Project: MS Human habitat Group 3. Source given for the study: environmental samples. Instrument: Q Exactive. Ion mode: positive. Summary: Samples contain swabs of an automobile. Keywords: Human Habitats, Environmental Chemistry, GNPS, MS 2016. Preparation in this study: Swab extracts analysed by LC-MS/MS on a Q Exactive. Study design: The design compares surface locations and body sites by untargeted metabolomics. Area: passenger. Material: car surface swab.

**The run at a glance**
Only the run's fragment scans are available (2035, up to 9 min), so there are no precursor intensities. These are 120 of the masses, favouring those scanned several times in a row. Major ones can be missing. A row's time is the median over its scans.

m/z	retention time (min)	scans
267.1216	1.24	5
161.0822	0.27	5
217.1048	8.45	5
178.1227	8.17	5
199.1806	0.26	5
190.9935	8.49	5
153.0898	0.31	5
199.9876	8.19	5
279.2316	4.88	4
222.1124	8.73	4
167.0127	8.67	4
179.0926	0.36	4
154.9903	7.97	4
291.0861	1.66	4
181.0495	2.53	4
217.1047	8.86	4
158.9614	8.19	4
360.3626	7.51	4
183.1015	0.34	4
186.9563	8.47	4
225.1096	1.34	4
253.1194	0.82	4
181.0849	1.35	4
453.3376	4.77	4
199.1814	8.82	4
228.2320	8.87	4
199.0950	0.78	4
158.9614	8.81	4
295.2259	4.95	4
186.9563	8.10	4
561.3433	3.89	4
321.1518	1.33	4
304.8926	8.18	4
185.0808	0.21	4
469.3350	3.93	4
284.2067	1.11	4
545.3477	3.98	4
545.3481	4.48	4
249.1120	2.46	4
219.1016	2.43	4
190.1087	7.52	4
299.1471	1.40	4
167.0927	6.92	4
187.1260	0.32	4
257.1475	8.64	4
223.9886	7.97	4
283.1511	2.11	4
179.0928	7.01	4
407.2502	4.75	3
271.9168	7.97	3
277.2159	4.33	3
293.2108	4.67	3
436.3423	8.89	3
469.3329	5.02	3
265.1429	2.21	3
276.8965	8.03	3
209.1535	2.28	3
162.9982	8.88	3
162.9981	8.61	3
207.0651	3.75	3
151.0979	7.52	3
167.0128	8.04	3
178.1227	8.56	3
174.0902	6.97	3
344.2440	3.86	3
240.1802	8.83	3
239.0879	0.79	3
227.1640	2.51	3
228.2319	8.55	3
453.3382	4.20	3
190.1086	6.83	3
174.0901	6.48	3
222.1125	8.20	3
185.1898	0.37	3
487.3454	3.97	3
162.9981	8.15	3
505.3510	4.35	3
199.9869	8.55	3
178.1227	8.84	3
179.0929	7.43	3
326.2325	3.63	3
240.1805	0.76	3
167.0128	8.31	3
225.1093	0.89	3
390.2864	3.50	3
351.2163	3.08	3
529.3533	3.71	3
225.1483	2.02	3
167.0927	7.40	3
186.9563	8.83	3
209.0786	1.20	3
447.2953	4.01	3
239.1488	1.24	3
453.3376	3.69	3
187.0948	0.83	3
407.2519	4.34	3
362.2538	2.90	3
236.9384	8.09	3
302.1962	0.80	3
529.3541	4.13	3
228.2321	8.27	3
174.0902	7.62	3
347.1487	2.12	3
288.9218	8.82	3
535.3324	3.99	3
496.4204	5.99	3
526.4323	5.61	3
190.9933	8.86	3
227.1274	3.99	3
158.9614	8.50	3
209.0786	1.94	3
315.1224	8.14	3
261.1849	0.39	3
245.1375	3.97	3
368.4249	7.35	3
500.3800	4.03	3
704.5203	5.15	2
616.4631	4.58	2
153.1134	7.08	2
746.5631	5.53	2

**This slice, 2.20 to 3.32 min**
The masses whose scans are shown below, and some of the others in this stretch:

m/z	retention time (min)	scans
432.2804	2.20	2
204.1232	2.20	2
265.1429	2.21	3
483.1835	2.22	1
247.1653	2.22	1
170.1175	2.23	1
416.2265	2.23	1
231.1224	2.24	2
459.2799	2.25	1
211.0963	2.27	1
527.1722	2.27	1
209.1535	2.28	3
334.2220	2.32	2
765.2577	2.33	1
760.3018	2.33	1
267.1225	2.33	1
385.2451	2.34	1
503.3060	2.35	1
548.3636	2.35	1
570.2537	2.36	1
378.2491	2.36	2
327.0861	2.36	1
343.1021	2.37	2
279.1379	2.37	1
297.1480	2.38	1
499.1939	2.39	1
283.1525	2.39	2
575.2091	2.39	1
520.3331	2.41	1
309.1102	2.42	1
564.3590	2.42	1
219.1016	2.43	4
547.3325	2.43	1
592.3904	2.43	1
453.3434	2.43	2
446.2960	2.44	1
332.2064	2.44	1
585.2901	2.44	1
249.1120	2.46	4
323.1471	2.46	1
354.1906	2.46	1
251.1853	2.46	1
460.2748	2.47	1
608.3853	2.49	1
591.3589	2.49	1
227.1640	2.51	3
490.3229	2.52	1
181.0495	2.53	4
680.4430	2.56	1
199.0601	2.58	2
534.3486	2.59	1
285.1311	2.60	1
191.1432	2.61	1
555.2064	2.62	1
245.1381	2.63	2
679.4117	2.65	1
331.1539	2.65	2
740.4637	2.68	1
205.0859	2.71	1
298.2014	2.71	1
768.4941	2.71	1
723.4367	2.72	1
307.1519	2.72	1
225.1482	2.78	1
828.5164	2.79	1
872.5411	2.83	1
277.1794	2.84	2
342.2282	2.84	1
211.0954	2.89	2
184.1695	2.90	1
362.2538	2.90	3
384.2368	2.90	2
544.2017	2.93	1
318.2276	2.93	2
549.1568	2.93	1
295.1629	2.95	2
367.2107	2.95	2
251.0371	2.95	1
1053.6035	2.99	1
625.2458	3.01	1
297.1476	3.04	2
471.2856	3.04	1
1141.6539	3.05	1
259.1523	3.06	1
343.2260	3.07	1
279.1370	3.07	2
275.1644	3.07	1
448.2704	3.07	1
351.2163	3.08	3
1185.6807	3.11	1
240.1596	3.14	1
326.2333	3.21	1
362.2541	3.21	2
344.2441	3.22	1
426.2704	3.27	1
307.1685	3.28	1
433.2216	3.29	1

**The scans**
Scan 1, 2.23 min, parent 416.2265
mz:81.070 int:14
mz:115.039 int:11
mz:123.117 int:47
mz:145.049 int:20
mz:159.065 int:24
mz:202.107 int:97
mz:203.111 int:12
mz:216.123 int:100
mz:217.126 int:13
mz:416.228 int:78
Likely formula C20H33NO8 ([M+H]+, ion C20H34NO8+).
Fragment ions: 416.228 precursor | 216.123 C10H18NO4+ | 202.107 C9H16NO4+ | 159.065 C7H11O4+ | 145.049 C6H9O4+ | 123.117 C9H15+ | 115.039 C5H7O3+ | 81.070 C6H9+

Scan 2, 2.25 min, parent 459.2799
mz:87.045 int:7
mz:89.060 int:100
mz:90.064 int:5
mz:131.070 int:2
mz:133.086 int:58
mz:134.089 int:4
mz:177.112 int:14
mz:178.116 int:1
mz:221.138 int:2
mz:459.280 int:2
[M+H]+ of C20H42O11. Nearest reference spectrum decaethylene glycol, OCCOCCOCCOCCOCCOCCOCCOCCOCCOCCO; the fit is partial, so an isomer is as likely. Compound class: Organooxygen compounds.
Fragment ions: 459.280 precursor | 221.138 C10H21O5+ | 177.112 C8H17O4+ | 131.070 C6H11O3+ | 89.060 C4H9O2+ | 87.045 C4H7O2+

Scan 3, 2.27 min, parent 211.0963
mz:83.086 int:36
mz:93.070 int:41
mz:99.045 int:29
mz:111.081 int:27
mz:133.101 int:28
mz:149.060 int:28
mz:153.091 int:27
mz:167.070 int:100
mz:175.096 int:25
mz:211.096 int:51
Precursor ion composition C11H15O4+; no structure assigned.
Fragment ions: 211.096 precursor | 167.070 C9H11O3+ loss of C2H4O | 153.091 C9H13O2+ loss of C2H2O2 | 149.060 C9H9O2+ loss of C2H6O2 | 111.081 C7H11O+ | 99.045 C5H7O2+ | 93.070 C7H9+ | 83.086 C6H11+

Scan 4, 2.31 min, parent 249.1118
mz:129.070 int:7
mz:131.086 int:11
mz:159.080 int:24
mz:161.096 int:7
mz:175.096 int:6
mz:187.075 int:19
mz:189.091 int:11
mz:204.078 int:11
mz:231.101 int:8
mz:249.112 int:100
Ion formula C14H17O4+; adduct and structure open.
Fragment ions: 249.112 precursor | 231.101 C14H15O3+ loss of H2O | 204.078 C12H12O3+• | 189.091 C12H13O2+ loss of C2H4O2 | 187.075 C12H11O2+ loss of C2H6O2 | 161.096 C11H13O+ loss of C3H4O3 | 159.080 C11H11O+ loss of C3H6O3 | 131.086 C10H11+ | 129.070 C10H9+

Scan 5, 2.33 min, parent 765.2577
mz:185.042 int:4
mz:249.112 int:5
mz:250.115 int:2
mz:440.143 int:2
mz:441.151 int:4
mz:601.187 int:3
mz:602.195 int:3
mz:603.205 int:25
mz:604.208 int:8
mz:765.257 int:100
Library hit: Eleutheroside E; C34H46O18; [M+Na]+; COc1cc(C2OCC3C(c4cc(OC)c(OC5OC(CO)C(O)C(O)C5O)c(OC)c4)OCC23)cc(OC)c1OC1OC(CO)C(O)C(O)C1O. Stereochemistry is not determined. (Lignans, neolignans and related compounds / Lignan glycosides).
Fragment ions: 765.257 precursor | 603.205 C28H36NaO13+ | 441.151 C22H26NaO8+ | 185.042 C6H10NaO5+

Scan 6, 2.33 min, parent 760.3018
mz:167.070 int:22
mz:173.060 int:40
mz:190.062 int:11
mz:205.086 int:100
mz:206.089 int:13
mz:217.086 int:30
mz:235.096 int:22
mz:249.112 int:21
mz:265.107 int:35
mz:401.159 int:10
Appears at about the same time as scan 5, and together they fit one molecule, C34H46O18, as [M+Na]+ there and [M+NH4]+ here. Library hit: Eleutheroside E; C34H46O18; [M+NH4]+; C1OC(c2cc(OC)c(OC3OC(CO)C(O)C(O)C3O)c(OC)c2)C2COC(c3cc(OC)c(OC4OC(CO)C(O)C(O)C4O)c(OC)c3)C12. Regioisomers cannot be ruled out by MS2. (Lignans, neolignans and related compounds / Lignan glycosides).
Fragment ions: 401.159 C22H25O7+ | 265.107 C14H17O5+ | 235.096 C13H15O4+ | 217.086 C13H13O3+ | 205.086 C12H13O3+ | 190.062 C11H10O3+• | 173.060 C11H9O2+ | 167.070 C9H11O3+

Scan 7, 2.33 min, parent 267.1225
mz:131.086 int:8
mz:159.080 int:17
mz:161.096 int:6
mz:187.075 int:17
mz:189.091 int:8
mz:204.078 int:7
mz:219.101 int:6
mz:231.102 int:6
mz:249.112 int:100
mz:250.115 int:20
Likely formula C14H18O5 ([M+H]+, ion C14H19O5+).
Fragment ions: 249.112 C14H17O4+ loss of H2O | 231.102 C14H15O3+ loss of 2 H2O | 219.101 C13H15O3+ loss of CH4O2 | 189.091 C12H13O2+ loss of C2H6O3 | 187.075 C12H11O2+ | 161.096 C11H13O+ | 159.080 C11H11O+ | 131.086 C10H11+

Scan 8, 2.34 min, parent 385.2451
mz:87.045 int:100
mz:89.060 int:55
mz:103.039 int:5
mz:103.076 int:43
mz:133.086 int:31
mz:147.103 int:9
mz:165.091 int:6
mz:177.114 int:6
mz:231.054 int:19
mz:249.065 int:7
Likely formula C17H36O9 ([M+H]+, ion C17H37O9+). Class: Organooxygen compounds.
Fragment ions: 165.091 C10H13O2+ | 103.076 C5H11O2+ | 103.039 C4H7O3+ | 89.060 C4H9O2+ | 87.045 C4H7O2+
Ranked candidates for C17H36O9 [M+H]+: COCCOCCOCCOCCOCCOCCOCCOCCO (0.49) | none of these (0.51)

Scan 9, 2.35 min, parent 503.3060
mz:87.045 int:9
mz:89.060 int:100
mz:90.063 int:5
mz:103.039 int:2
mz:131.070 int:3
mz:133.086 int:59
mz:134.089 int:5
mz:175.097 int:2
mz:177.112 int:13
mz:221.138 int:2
[M+H]+ of undecaethylene glycol (C22H46O12); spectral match. C(COCCOCCOCCOCCOCCOCCOCCOCCOCCO)OCCO. (Organic oxygen compounds / Organooxygen compounds).
Fragment ions: 221.138 C10H21O5+ from *CCOCCOCCOCCOCCO | 177.112 C8H17O4+ from *CCOCCOCCOCCO | 175.097 C8H15O4+ | 131.070 C6H11O3+ | 89.060 C4H9O2+ from *CCOCCO | 87.045 C4H7O2+

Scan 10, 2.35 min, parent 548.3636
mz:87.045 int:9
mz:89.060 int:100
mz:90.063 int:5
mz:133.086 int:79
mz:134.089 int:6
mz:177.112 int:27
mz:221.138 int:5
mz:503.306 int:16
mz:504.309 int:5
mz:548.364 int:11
Likely formula C24H50O12 ([M+NH4]+, ion C24H54NO12+). Class: Organooxygen compounds.
Fragment ions: 548.364 precursor | 503.306 C22H47O12+ loss of C2H7N | 221.138 C10H21O5+ | 177.112 C8H17O4+ | 89.060 C4H9O2+ | 87.045 C4H7O2+
Ranked candidates for C24H50O12 [M+NH4]+: CCOCCOCCOCCOCCOCCOCCOCCOCCOCCOCCOCCO (in silico) (0.13) | none of these (0.87)

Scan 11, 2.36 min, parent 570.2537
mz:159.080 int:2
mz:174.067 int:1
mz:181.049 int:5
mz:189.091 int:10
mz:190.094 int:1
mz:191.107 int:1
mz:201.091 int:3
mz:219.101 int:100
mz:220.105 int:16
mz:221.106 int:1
Tentatively 5'-Methoxyisolariciresinol 3alpha-O-beta-glucopyranoside, COc1cc2c(cc1O)C(c1cc(OC)c(O)c(OC)c1)C(COC1OC(CO)C(O)C(O)C1O)C(CO)C2 or a related isomer (C27H36O12, [M+NH4]+). Class: Lignan glycosides.
Fragment ions: 219.101 C13H15O3+ | 189.091 C12H13O2+ | 181.049 C9H9O4+
Ranked candidates for C27H36O12 [M+NH4]+: 5'-Methoxyisolariciresinol 3alpha-O-beta-glucopyranoside, COc1cc2c(cc1O)C(c1cc(OC)c(O)c(OC)c1)C(COC1OC(CO)C(O)C(O)C1O)C(CO)C2 (0.18) | Lyoniside, COc1cc(C2c3c(cc(OC)c(O)c3OC)CC(CO)C2COC2OCC(O)C(O)C2O)cc(OC)c1O (0.13) | none of these (0.69)

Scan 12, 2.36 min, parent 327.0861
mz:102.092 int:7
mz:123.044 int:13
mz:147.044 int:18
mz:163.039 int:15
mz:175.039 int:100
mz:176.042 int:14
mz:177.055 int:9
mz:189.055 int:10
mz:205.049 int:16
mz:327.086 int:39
Ion formula C18H15O6+; adduct and structure open. Class: Flavonoids.
Fragment ions: 327.086 precursor | 205.049 C11H9O4+ | 189.055 C11H9O3+ | 177.055 C10H9O3+ | 175.039 C10H7O3+ | 163.039 C9H7O3+ | 147.044 C9H7O2+ | 123.044 C7H7O2+

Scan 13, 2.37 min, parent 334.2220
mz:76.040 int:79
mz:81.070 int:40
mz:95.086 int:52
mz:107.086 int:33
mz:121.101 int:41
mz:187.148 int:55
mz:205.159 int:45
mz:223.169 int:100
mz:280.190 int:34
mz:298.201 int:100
Likely formula C16H31NO6 ([M+H]+, ion C16H32NO6+). Class: Carboxylic acids and derivatives.
Fragment ions: 298.201 C16H28NO4+ loss of 2 H2O | 280.190 C16H26NO3+ loss of 3 H2O | 223.169 C14H23O2+ | 205.159 C14H21O+ | 187.148 C14H19+ | 121.101 C9H13+ | 107.086 C8H11+ | 95.086 C7H11+ | 81.070 C6H9+ | 76.040 C2H6NO2+
Ranked candidates for C16H31NO6 [M+H]+: O=C(O)CNC(=O)CCCCCCCC(O)C(O)CCCCO (in silico) (0.13) | none of these (0.87)

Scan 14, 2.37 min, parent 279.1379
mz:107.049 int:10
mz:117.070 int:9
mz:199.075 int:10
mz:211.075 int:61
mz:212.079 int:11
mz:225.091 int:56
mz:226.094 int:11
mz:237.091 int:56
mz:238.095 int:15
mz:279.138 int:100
Ion formula C19H19O2+; adduct and structure open.
Fragment ions: 279.138 precursor | 237.091 C16H13O2+ loss of C3H6 | 225.091 C15H13O2+ loss of C4H6 | 211.075 C14H11O2+ loss of C5H8 | 199.075 C13H11O2+ loss of C6H8 | 117.070 C9H9+ | 107.049 C7H7O+

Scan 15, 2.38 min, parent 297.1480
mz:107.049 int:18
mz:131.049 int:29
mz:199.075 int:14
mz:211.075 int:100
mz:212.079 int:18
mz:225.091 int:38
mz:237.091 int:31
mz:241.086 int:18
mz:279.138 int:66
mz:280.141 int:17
Ion formula C19H21O3+; adduct and structure open.
Fragment ions: 279.138 C19H19O2+ loss of H2O | 241.086 C15H13O3+ loss of C4H8 | 237.091 C16H13O2+ loss of C3H8O | 225.091 C15H13O2+ loss of C4H8O | 211.075 C14H11O2+ loss of C5H10O | 199.075 C13H11O2+ loss of C6H10O | 131.049 C9H7O+ | 107.049 C7H7O+

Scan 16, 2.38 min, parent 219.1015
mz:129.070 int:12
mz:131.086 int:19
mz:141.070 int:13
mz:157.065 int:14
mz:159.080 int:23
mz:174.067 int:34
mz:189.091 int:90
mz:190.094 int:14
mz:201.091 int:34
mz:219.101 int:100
Ion formula C13H15O3+; adduct and structure open. May be an in-source fragment.
Fragment ions: 219.101 precursor | 201.091 C13H13O2+ loss of H2O | 189.091 C12H13O2+ loss of CH2O | 174.067 C11H10O2+• | 159.080 C11H11O+ loss of C2H4O2 | 157.065 C11H9O+ loss of C2H6O2 | 141.070 C11H9+ loss of C2H6O3 | 131.086 C10H11+ loss of C3H4O3 | 129.070 C10H9+ loss of C3H6O3

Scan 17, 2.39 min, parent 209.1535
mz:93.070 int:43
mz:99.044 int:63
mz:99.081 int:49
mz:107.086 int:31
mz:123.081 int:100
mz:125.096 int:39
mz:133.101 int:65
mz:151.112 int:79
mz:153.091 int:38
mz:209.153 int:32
Level 4: C13H21O2+.
Fragment ions: 209.153 precursor | 153.091 C9H13O2+ loss of C4H8 | 151.112 C10H15O+ loss of C3H6O | 125.096 C8H13O+ loss of C5H8O | 123.081 C8H11O+ loss of C5H10O | 107.086 C8H11+ | 99.081 C6H11O+ | 99.044 C5H7O2+ | 93.070 C7H9+

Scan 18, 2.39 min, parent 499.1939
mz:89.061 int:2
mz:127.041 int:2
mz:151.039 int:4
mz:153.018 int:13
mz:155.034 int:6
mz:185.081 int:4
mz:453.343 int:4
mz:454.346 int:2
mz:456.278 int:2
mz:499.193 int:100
Likely formula C25H32O9 ([M+Na]+, ion C25H32NaO9+). This ion alone may not settle the call.
Fragment ions: 499.193 precursor | 185.081 C9H13O4+ | 155.034 C7H7O4+ | 153.018 C7H5O4+ | 151.039 C8H7O3+

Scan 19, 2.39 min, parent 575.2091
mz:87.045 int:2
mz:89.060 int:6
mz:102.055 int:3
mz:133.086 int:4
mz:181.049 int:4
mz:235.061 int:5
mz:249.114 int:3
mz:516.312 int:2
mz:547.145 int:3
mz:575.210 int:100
Elutes with scan 11, and together they fit one molecule, C27H36O12, as [M+NH4]+ there and [M+Na]+ here. So this ion is probably C27H36NaO12+.
Fragment ions: 575.210 precursor | 235.061 C12H11O5+ | 181.049 C9H9O4+ | 89.060 C4H9O2+ | 87.045 C4H7O2+
Ranked candidates for C27H36O12 [M+Na]+: Lyoniside, COc1cc(C2c3c(cc(OC)c(O)c3OC)CC(CO)C2COC2OCC(O)C(O)C2O)cc(OC)c1O (0.14) | none of these (0.86)

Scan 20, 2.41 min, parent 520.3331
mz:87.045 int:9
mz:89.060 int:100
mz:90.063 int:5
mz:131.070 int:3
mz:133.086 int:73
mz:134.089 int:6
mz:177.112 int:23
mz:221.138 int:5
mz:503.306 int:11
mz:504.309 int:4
Comes out with scan 9, and together they fit one molecule, C22H46O12, as [M+H]+ there and [M+NH4]+ here. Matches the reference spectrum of undecaethylene glycol. Formula C22H46O12, ion [M+NH4]+, structure OCCOCCOCCOCCOCCOCCOCCOCCOCCOCCOCCO. Belongs to Organooxygen compounds.
Fragment ions: 503.306 C22H47O12+ loss of NH3 | 221.138 C10H21O5+ from *CCOCCOCCOCCOCCO | 177.112 C8H17O4+ from *CCOCCOCCOCCO | 131.070 C6H11O3+ | 89.060 C4H9O2+ from *CCOCCO | 87.045 C4H7O2+

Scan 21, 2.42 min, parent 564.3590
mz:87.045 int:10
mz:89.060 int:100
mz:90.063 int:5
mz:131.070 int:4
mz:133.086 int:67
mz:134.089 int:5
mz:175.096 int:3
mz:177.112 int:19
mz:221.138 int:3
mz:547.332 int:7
Level 2: dodecaethylene glycol | C24H50O13 | [M+NH4]+ | C(COCCOCCOCCOCCOCCOCCOCCO)OCCOCCOCCOCCO. Belongs to Organic oxygen compounds / Organooxygen compounds.
Fragment ions: 547.332 C24H51O13+ loss of NH3 | 221.138 C10H21O5+ from *CCOCCOCCOCCOCCO | 177.112 C8H17O4+ from *CCOCCOCCOCCO | 175.096 C8H15O4+ | 131.070 C6H11O3+ | 89.060 C4H9O2+ from *CCOCCO | 87.045 C4H7O2+

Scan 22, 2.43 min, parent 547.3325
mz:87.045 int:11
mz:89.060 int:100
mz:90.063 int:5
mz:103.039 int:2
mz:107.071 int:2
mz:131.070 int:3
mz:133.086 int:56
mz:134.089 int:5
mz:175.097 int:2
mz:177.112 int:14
Appears at about the same time as scan 21, and the two masses fit one molecule, C24H50O13, as [M+NH4]+ there and [M+H]+ here. [M+H]+ of C24H50O13, probably dodecaethylene glycol, OCCOCCOCCOCCOCCOCCOCCOCCOCCOCCOCCOCCO. Class: Organooxygen compounds.
Fragment ions: 177.112 C8H17O4+ from *CCOCCOCCOCCO | 89.060 C4H9O2+ from *CCOCCO | 87.045 C4H7O2+
Ranked candidates for C24H50O13 [M+H]+: dodecaethylene glycol, OCCOCCOCCOCCOCCOCCOCCOCCOCCOCCOCCOCCO (0.84) | none of these (0.16)

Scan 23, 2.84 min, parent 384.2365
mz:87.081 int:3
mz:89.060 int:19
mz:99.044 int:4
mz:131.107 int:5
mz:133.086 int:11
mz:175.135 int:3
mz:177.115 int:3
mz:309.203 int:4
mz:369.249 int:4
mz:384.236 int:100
Formula candidates: C20H34NO6+ 0.19. By mass alone: 131.107 C7H15O2+, 99.044 C5H7O2+, 89.060 C4H9O2+, 87.081 C5H11O+. Commonly read as 89.060 (polyethylene glycol unit), though other structures fit.

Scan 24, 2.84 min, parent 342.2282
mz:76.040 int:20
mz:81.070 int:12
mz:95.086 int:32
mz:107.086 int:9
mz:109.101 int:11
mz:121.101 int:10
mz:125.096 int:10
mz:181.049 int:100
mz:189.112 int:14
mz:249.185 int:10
By mass alone: 125.096 C8H13O+, 121.101 C9H13+, 109.101 C8H13+, 107.086 C8H11+, 95.086 C7H11+, 81.070 C6H9+, 76.040 C2H6NO2+.

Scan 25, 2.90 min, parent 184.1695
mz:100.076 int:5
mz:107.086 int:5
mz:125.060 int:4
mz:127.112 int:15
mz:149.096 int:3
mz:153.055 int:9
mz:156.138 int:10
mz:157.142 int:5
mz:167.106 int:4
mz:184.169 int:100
Tentative composition C11H22NO+.
Fragment ions: 184.169 precursor | 156.138 C9H18NO+ loss of C2H4 | 127.112 C8H15O+ loss of C3H7N | 107.086 C8H11+ | 100.076 C5H10NO+ loss of C6H12
Ranked candidates for C11H21NO [M+H]+: N-cyclopropyloctanamide, CCCCCCCC(=O)NC1CC1 (0.10) | none of these (0.90)

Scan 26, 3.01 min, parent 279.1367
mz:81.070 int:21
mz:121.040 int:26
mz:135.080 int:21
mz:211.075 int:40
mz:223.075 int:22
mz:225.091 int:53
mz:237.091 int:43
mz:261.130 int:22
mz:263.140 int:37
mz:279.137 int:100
Likely formula C19H18O2 ([M+H]+, ion C19H19O2+).
Fragment ions: 279.137 precursor | 237.091 C16H13O2+ loss of C3H6 | 225.091 C15H13O2+ loss of C4H6 | 223.075 C15H11O2+ loss of C4H8 | 211.075 C14H11O2+ loss of C5H8 | 135.080 C9H11O+ | 81.070 C6H9+

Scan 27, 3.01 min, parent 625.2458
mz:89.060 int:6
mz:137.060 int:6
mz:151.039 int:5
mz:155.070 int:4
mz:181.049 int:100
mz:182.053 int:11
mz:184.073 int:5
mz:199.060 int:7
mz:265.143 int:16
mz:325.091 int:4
Tentatively COc1cc(C(=O)OCC2OC(OC3CC4(C)COC(C)(C3)C4(O)C=CC(C)=CC(=O)O)C(O)C(O)C2O)cc(OC)c1O or a related isomer (C30H40O14, [M+H]+). Class: Tannins.
Fragment ions: 265.143 C15H21O4+ | 199.060 C9H11O5+ | 181.049 C9H9O4+ | 155.070 C8H11O3+ | 151.039 C8H7O3+ | 137.060 C8H9O2+ | 89.060 C4H9O2+

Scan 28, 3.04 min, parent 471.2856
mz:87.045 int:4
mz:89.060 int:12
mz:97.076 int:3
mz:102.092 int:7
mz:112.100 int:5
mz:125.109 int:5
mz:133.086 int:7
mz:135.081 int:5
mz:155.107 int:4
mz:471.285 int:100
By mass alone: 155.107 C9H15O2+, 135.081 C9H11O+, 102.092 C5H12NO+, 97.076 C5H9N2+, 89.060 C4H9O2+, 87.045 C4H7O2+. Commonly read as 89.060 (polyethylene glycol unit), though other structures fit.

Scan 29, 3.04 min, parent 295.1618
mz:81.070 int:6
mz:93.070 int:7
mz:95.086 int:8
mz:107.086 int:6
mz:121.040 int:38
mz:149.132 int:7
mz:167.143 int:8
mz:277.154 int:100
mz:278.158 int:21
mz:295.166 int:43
Likely metal adduct ion.

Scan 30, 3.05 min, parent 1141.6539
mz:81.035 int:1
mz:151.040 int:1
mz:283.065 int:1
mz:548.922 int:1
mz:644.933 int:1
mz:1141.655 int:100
Tentative composition C50H102NaO26+. This ion alone may not settle the call.

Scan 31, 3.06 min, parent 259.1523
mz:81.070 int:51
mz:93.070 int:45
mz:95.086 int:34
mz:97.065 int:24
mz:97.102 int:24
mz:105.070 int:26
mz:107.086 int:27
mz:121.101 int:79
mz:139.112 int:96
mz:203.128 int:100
By mass alone: 121.101 C9H13+, 107.086 C8H11+, 105.070 C8H9+, 97.102 C7H13+, 95.086 C7H11+, 93.070 C7H9+, 81.070 C6H9+.

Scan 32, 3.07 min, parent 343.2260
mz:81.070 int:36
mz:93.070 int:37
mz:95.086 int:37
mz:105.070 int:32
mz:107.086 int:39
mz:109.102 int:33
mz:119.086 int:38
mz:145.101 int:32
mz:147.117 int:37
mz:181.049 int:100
Ion formula C22H31O3+; adduct and structure open.
Fragment ions: 147.117 C11H15+ | 145.101 C11H13+ | 119.086 C9H11+ | 109.102 C8H13+ | 107.086 C8H11+ | 105.070 C8H9+ | 95.086 C7H11+ | 93.070 C7H9+ | 81.070 C6H9+

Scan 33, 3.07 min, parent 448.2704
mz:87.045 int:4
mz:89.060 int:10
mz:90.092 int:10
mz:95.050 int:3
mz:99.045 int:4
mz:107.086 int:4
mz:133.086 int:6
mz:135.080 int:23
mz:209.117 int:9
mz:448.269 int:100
Tentative composition C25H38NO6+. Class: Benzene and substituted derivatives. A better scan would help confirm this.
Fragment ions: 448.269 precursor | 209.117 C12H17O3+ | 135.080 C9H11O+ | 107.086 C8H11+ | 99.045 C5H7O2+ | 95.050 C6H7O+ | 90.092 C4H12NO+ | 87.045 C4H7O2+
Ranked candidates for C25H38NO6 [M]+: CC(C)(c1ccc(OCC(O)CO)cc1)c1ccc(OCC(O)C[N+](C)(C)CCO)cc1 (in silico) (0.12) | none of these (0.88)

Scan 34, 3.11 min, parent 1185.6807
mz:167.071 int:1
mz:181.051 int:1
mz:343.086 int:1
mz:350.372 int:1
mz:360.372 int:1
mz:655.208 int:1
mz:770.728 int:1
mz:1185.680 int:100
[M+Na]+ of C52H106O27; best candidate, uncertain: OCCOCCOCCOCCOCCOCCOCCOCCOCCOCCOCCOCCOCCOCCOCCOCCOCCOCCOCCOCCOCCOCCOCCOCCOCCOCCO. This ion alone may not settle the call.
Fragment ions: 1185.680 precursor | 343.086 C9H20NaO12+ | 181.051 C9H9O4+ | 167.071 C9H11O3+

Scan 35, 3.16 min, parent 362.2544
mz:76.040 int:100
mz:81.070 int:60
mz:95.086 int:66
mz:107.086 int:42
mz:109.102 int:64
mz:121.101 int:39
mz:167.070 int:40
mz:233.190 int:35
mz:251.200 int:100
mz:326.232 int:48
Likely formula C18H35NO6 ([M+H]+, ion C18H36NO6+). Class: Carboxylic acids and derivatives.
Fragment ions: 326.232 C18H32NO4+ loss of 2 H2O | 251.200 C16H27O2+ | 233.190 C16H25O+ | 167.070 C9H11O3+ | 121.101 C9H13+ | 109.102 C8H13+ | 107.086 C8H11+ | 95.086 C7H11+ | 81.070 C6H9+ | 76.040 C2H6NO2+
Ranked candidates for C18H35NO6 [M+H]+: O=C(O)CNC(=O)CCCCCCCC(O)C(O)CCCCCCO (in silico) (0.16) | none of these (0.84)

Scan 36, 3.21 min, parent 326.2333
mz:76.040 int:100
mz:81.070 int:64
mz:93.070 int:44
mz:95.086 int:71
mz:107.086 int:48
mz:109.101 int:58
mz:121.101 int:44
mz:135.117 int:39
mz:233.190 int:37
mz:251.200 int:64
Elutes with scan 35, and together they fit one molecule, C18H35NO6, as [M+H]+ there and [M+H-2H2O]+ here. So this ion is probably C18H32NO4+.
Fragment ions: 251.200 C16H27O2+ loss of C2H5NO2 | 233.190 C16H25O+ loss of C2H7NO3 | 135.117 C10H15+ | 121.101 C9H13+ | 109.101 C8H13+ | 107.086 C8H11+ | 95.086 C7H11+ | 93.070 C7H9+ | 81.070 C6H9+ | 76.040 C2H6NO2+

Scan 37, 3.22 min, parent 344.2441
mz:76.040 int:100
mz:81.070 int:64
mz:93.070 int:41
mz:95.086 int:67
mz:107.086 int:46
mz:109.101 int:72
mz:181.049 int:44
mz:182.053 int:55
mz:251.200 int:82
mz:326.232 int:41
Appears at about the same time as scan 35, and together they fit one molecule, C18H35NO6, as [M+H]+ there and [M+H-H2O]+ here. That would make the ion C18H34NO5+.
Fragment ions: 326.232 C18H32NO4+ loss of H2O | 251.200 C16H27O2+ loss of C2H7NO3 | 181.049 C9H9O4+ | 109.101 C8H13+ | 107.086 C8H11+ | 95.086 C7H11+ | 93.070 C7H9+ | 81.070 C6H9+ | 76.040 C2H6NO2+
Ranked candidates for C18H33NO5 [M+H]+: O=C(O)CNC(=O)CCCCCCCCC(=O)CCCCCCO (in silico) (0.09) | 16-(carboxymethylamino)-16-oxohexadecanoic acid, O=C(O)CCCCCCCCCCCCCCC(=O)NCC(=O)O (in silico) (0.03) | none of these (0.88)

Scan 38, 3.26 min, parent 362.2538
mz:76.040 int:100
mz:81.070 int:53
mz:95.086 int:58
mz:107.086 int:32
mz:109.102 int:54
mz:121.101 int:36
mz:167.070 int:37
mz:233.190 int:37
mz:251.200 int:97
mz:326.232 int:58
Likely formula C18H35NO6 ([M+H]+, ion C18H36NO6+). Class: Carboxylic acids and derivatives.
Fragment ions: 326.232 C18H32NO4+ loss of 2 H2O | 251.200 C16H27O2+ | 233.190 C16H25O+ | 167.070 C9H11O3+ | 121.101 C9H13+ | 109.102 C8H13+ | 107.086 C8H11+ | 95.086 C7H11+ | 81.070 C6H9+ | 76.040 C2H6NO2+
Ranked candidates for C18H35NO6 [M+H]+: O=C(O)CNC(=O)CCCCCCCC(O)C(O)CCCCCCO (in silico) (0.16) | none of these (0.84)

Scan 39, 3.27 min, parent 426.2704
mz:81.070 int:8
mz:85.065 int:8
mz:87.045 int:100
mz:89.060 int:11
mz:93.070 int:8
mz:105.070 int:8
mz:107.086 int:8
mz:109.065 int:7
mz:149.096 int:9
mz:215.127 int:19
Tentative composition C19H40NO9+. The call may need more than this one scan.
Fragment ions: 215.127 C11H19O4+ | 149.096 C10H13O+ | 109.065 C7H9O+ | 107.086 C8H11+ | 105.070 C8H9+ | 93.070 C7H9+ | 89.060 C4H9O2+ | 87.045 C4H7O2+ | 85.065 C5H9O+ | 81.070 C6H9+

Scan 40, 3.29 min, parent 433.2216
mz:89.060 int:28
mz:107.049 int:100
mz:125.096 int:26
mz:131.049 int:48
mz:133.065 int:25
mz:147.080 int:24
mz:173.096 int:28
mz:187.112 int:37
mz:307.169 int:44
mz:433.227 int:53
Likely formula C24H32O7 ([M+H]+, ion C24H33O7+).
Fragment ions: 433.227 precursor | 307.169 C21H23O2+ | 187.112 C13H15O+ | 173.096 C12H13O+ | 147.080 C10H11O+ | 133.065 C9H9O+ | 131.049 C9H7O+ | 125.096 C8H13O+ | 107.049 C7H7O+

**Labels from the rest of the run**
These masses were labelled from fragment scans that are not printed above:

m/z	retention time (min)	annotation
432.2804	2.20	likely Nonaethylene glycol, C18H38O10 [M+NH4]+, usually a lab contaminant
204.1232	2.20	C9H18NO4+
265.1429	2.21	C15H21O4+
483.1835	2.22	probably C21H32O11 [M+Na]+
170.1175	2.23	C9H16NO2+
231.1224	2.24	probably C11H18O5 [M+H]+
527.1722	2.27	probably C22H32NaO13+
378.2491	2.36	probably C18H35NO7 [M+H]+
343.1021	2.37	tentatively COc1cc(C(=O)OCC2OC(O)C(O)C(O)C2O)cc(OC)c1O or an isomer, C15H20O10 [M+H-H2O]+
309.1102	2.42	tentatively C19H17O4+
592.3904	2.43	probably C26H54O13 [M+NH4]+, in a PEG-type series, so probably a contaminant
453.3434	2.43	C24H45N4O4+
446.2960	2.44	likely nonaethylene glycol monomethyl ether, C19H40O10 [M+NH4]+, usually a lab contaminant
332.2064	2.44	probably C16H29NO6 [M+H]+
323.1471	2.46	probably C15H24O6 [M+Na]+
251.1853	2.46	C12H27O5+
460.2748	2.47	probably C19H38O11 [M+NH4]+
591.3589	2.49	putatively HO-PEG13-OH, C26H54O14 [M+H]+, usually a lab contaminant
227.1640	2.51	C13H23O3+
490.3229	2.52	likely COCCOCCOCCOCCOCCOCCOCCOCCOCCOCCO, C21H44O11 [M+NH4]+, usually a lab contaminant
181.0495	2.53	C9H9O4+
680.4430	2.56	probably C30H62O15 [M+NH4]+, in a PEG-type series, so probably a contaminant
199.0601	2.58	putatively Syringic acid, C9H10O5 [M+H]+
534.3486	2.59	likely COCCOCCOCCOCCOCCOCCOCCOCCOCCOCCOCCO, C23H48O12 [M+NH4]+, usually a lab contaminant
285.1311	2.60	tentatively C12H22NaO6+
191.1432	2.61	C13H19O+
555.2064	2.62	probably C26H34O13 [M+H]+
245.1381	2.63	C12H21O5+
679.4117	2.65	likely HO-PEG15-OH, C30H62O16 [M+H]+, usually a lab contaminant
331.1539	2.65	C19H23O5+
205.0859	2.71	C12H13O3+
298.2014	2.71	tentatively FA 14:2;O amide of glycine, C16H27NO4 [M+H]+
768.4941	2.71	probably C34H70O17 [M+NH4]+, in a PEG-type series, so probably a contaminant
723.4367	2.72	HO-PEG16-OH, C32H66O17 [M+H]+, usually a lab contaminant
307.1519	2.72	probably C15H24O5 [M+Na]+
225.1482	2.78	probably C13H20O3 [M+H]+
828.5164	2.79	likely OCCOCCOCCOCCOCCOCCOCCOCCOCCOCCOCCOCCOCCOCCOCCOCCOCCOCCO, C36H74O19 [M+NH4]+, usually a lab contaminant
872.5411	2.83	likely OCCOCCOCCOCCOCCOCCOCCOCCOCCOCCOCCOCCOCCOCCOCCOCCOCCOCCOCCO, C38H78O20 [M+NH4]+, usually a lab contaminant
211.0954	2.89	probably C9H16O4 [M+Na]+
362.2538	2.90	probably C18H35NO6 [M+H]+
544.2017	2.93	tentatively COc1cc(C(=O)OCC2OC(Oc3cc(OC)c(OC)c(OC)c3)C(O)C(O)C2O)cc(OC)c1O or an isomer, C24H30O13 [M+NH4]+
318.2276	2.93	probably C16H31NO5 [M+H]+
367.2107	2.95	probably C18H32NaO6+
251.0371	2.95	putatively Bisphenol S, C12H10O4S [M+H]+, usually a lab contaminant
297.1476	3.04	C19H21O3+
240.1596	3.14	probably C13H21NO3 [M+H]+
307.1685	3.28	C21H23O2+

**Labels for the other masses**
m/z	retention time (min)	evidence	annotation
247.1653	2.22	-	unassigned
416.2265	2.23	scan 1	probably C20H33NO8 [M+H]+
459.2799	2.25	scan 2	tentatively decaethylene glycol or an isomer, C20H42O11 [M+H]+, usually a lab contaminant
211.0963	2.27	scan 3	C11H15O4+
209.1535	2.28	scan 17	C13H21O2+
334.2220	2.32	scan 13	probably C16H31NO6 [M+H]+
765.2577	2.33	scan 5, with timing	probably [M+Na]+ of the molecule that gives 760.3018 (putatively Eleutheroside E or an isomer)
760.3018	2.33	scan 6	putatively Eleutheroside E or an isomer, C34H46O18 [M+NH4]+
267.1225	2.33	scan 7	probably C14H18O5 [M+H]+
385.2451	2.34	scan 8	probably C17H36O9 [M+H]+
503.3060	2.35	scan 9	putatively undecaethylene glycol, C22H46O12 [M+H]+, usually a lab contaminant
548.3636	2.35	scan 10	probably C24H50O12 [M+NH4]+, in a PEG-type series, so probably a contaminant
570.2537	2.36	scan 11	tentatively 5'-Methoxyisolariciresinol 3alpha-O-beta-glucopyranoside or an isomer, C27H36O12 [M+NH4]+
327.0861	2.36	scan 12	C18H15O6+
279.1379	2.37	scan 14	C19H19O2+
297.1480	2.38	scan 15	C19H21O3+
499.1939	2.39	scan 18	probably C25H32O9 [M+Na]+
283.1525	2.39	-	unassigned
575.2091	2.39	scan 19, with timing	probably [M+Na]+ of the molecule that gives 570.2537 (C27H36O12)
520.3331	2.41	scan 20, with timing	probably [M+NH4]+ of the molecule that gives 503.3060 (putatively undecaethylene glycol), usually a lab contaminant
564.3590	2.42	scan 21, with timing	probably [M+NH4]+ of the molecule that gives 547.3325 (likely dodecaethylene glycol), usually a lab contaminant
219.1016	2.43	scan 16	C13H15O3+
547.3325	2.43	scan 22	likely dodecaethylene glycol, C24H50O13 [M+H]+, usually a lab contaminant
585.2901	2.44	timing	probably [M+K]+ of the molecule that gives 547.3325 (likely dodecaethylene glycol), usually a lab contaminant
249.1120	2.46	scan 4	C14H17O4+
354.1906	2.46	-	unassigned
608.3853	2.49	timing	probably [M+NH4]+ of the molecule that gives 591.3589 (putatively HO-PEG13-OH), usually a lab contaminant
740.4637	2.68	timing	probably [M+NH4]+ of the molecule that gives 723.4367 (HO-PEG16-OH), usually a lab contaminant
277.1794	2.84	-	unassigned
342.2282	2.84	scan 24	unassigned
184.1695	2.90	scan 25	tentatively C11H22NO+
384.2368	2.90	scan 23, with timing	probably [M+Na]+ of the molecule that gives 362.2538 (C18H35NO6)
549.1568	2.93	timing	probably [M+Na]+ of the molecule that gives 544.2017 (C24H30O13)
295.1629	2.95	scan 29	probably a metal adduct ion
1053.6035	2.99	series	likely an ethoxylated polymer, one of a series with steps of C2H4O
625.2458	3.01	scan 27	tentatively COc1cc(C(=O)OCC2OC(OC3CC4(C)COC(C)(C3)C4(O)C=CC(C)=CC(=O)O)C(O)C(O)C2O)cc(OC)c1O or an isomer, C30H40O14 [M+H]+
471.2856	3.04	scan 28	unassigned
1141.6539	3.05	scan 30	tentatively C50H102NaO26+, in a PEG-type series, so probably a contaminant
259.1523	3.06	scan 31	unassigned
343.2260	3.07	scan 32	C22H31O3+
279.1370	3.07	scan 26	probably C19H18O2 [M+H]+
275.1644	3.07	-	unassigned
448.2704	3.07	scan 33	tentatively C25H38NO6+
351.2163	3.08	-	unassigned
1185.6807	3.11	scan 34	tentatively OCCOCCOCCOCCOCCOCCOCCOCCOCCOCCOCCOCCOCCOCCOCCOCCOCCOCCOCCOCCOCCOCCOCCOCCOCCOCCO, C52H106O27 [M+Na]+, usually a lab contaminant
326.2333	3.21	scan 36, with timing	probably [M+H-2H2O]+ of the molecule that gives 362.2541 (C18H35NO6)
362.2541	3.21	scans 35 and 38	probably C18H35NO6 [M+H]+
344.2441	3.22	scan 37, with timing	probably [M+H-H2O]+ of the molecule that gives 362.2541 (C18H35NO6)
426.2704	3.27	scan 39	tentatively C19H40NO9+
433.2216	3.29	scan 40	probably C24H32O7 [M+H]+

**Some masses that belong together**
- At 2.33 min, 2 masses probably come from one molecule, putatively Eleutheroside E or an isomer (C34H46O18): 760.3018 [M+NH4]+ and 765.2577 [M+Na]+.
- At 2.35 min, 2 masses probably come from one molecule, putatively undecaethylene glycol (C22H46O12), usually a lab contaminant: 503.3060 [M+H]+ and 520.3331 [M+NH4]+.
- At 2.36 min, 2 masses probably come from one molecule, tentatively 5'-Methoxyisolariciresinol 3alpha-O-beta-glucopyranoside or an isomer (C27H36O12): 570.2537 [M+NH4]+ and 575.2091 [M+Na]+.
- At 2.43 min, 3 masses probably come from one molecule, likely dodecaethylene glycol (C24H50O13), usually a lab contaminant: 547.3325 [M+H]+, 564.3590 [M+NH4]+ and 585.2901 [M+K]+.
- At 2.49 min, 2 masses probably come from one molecule, putatively HO-PEG13-OH (C26H54O14), usually a lab contaminant: 591.3589 [M+H]+ and 608.3853 [M+NH4]+.
- At 2.72 min, 2 masses probably come from one molecule, HO-PEG16-OH (C32H66O17), usually a lab contaminant: 723.4367 [M+H]+ and 740.4637 [M+NH4]+.
- At 2.90 min, 2 masses probably come from one molecule, C18H35NO6: 362.2538 [M+H]+ and 384.2368 [M+Na]+.
- At 2.93 min, 2 masses probably come from one molecule, tentatively COc1cc(C(=O)OCC2OC(Oc3cc(OC)c(OC)c(OC)c3)C(O)C(O)C2O)cc(OC)c1O or an isomer (C24H30O13): 544.2017 [M+NH4]+ and 549.1568 [M+Na]+.
- At 3.21 min, 3 masses probably come from one molecule, C18H35NO6: 362.2541 [M+H]+, 344.2441 [M+H-H2O]+ and 326.2333 [M+H-2H2O]+.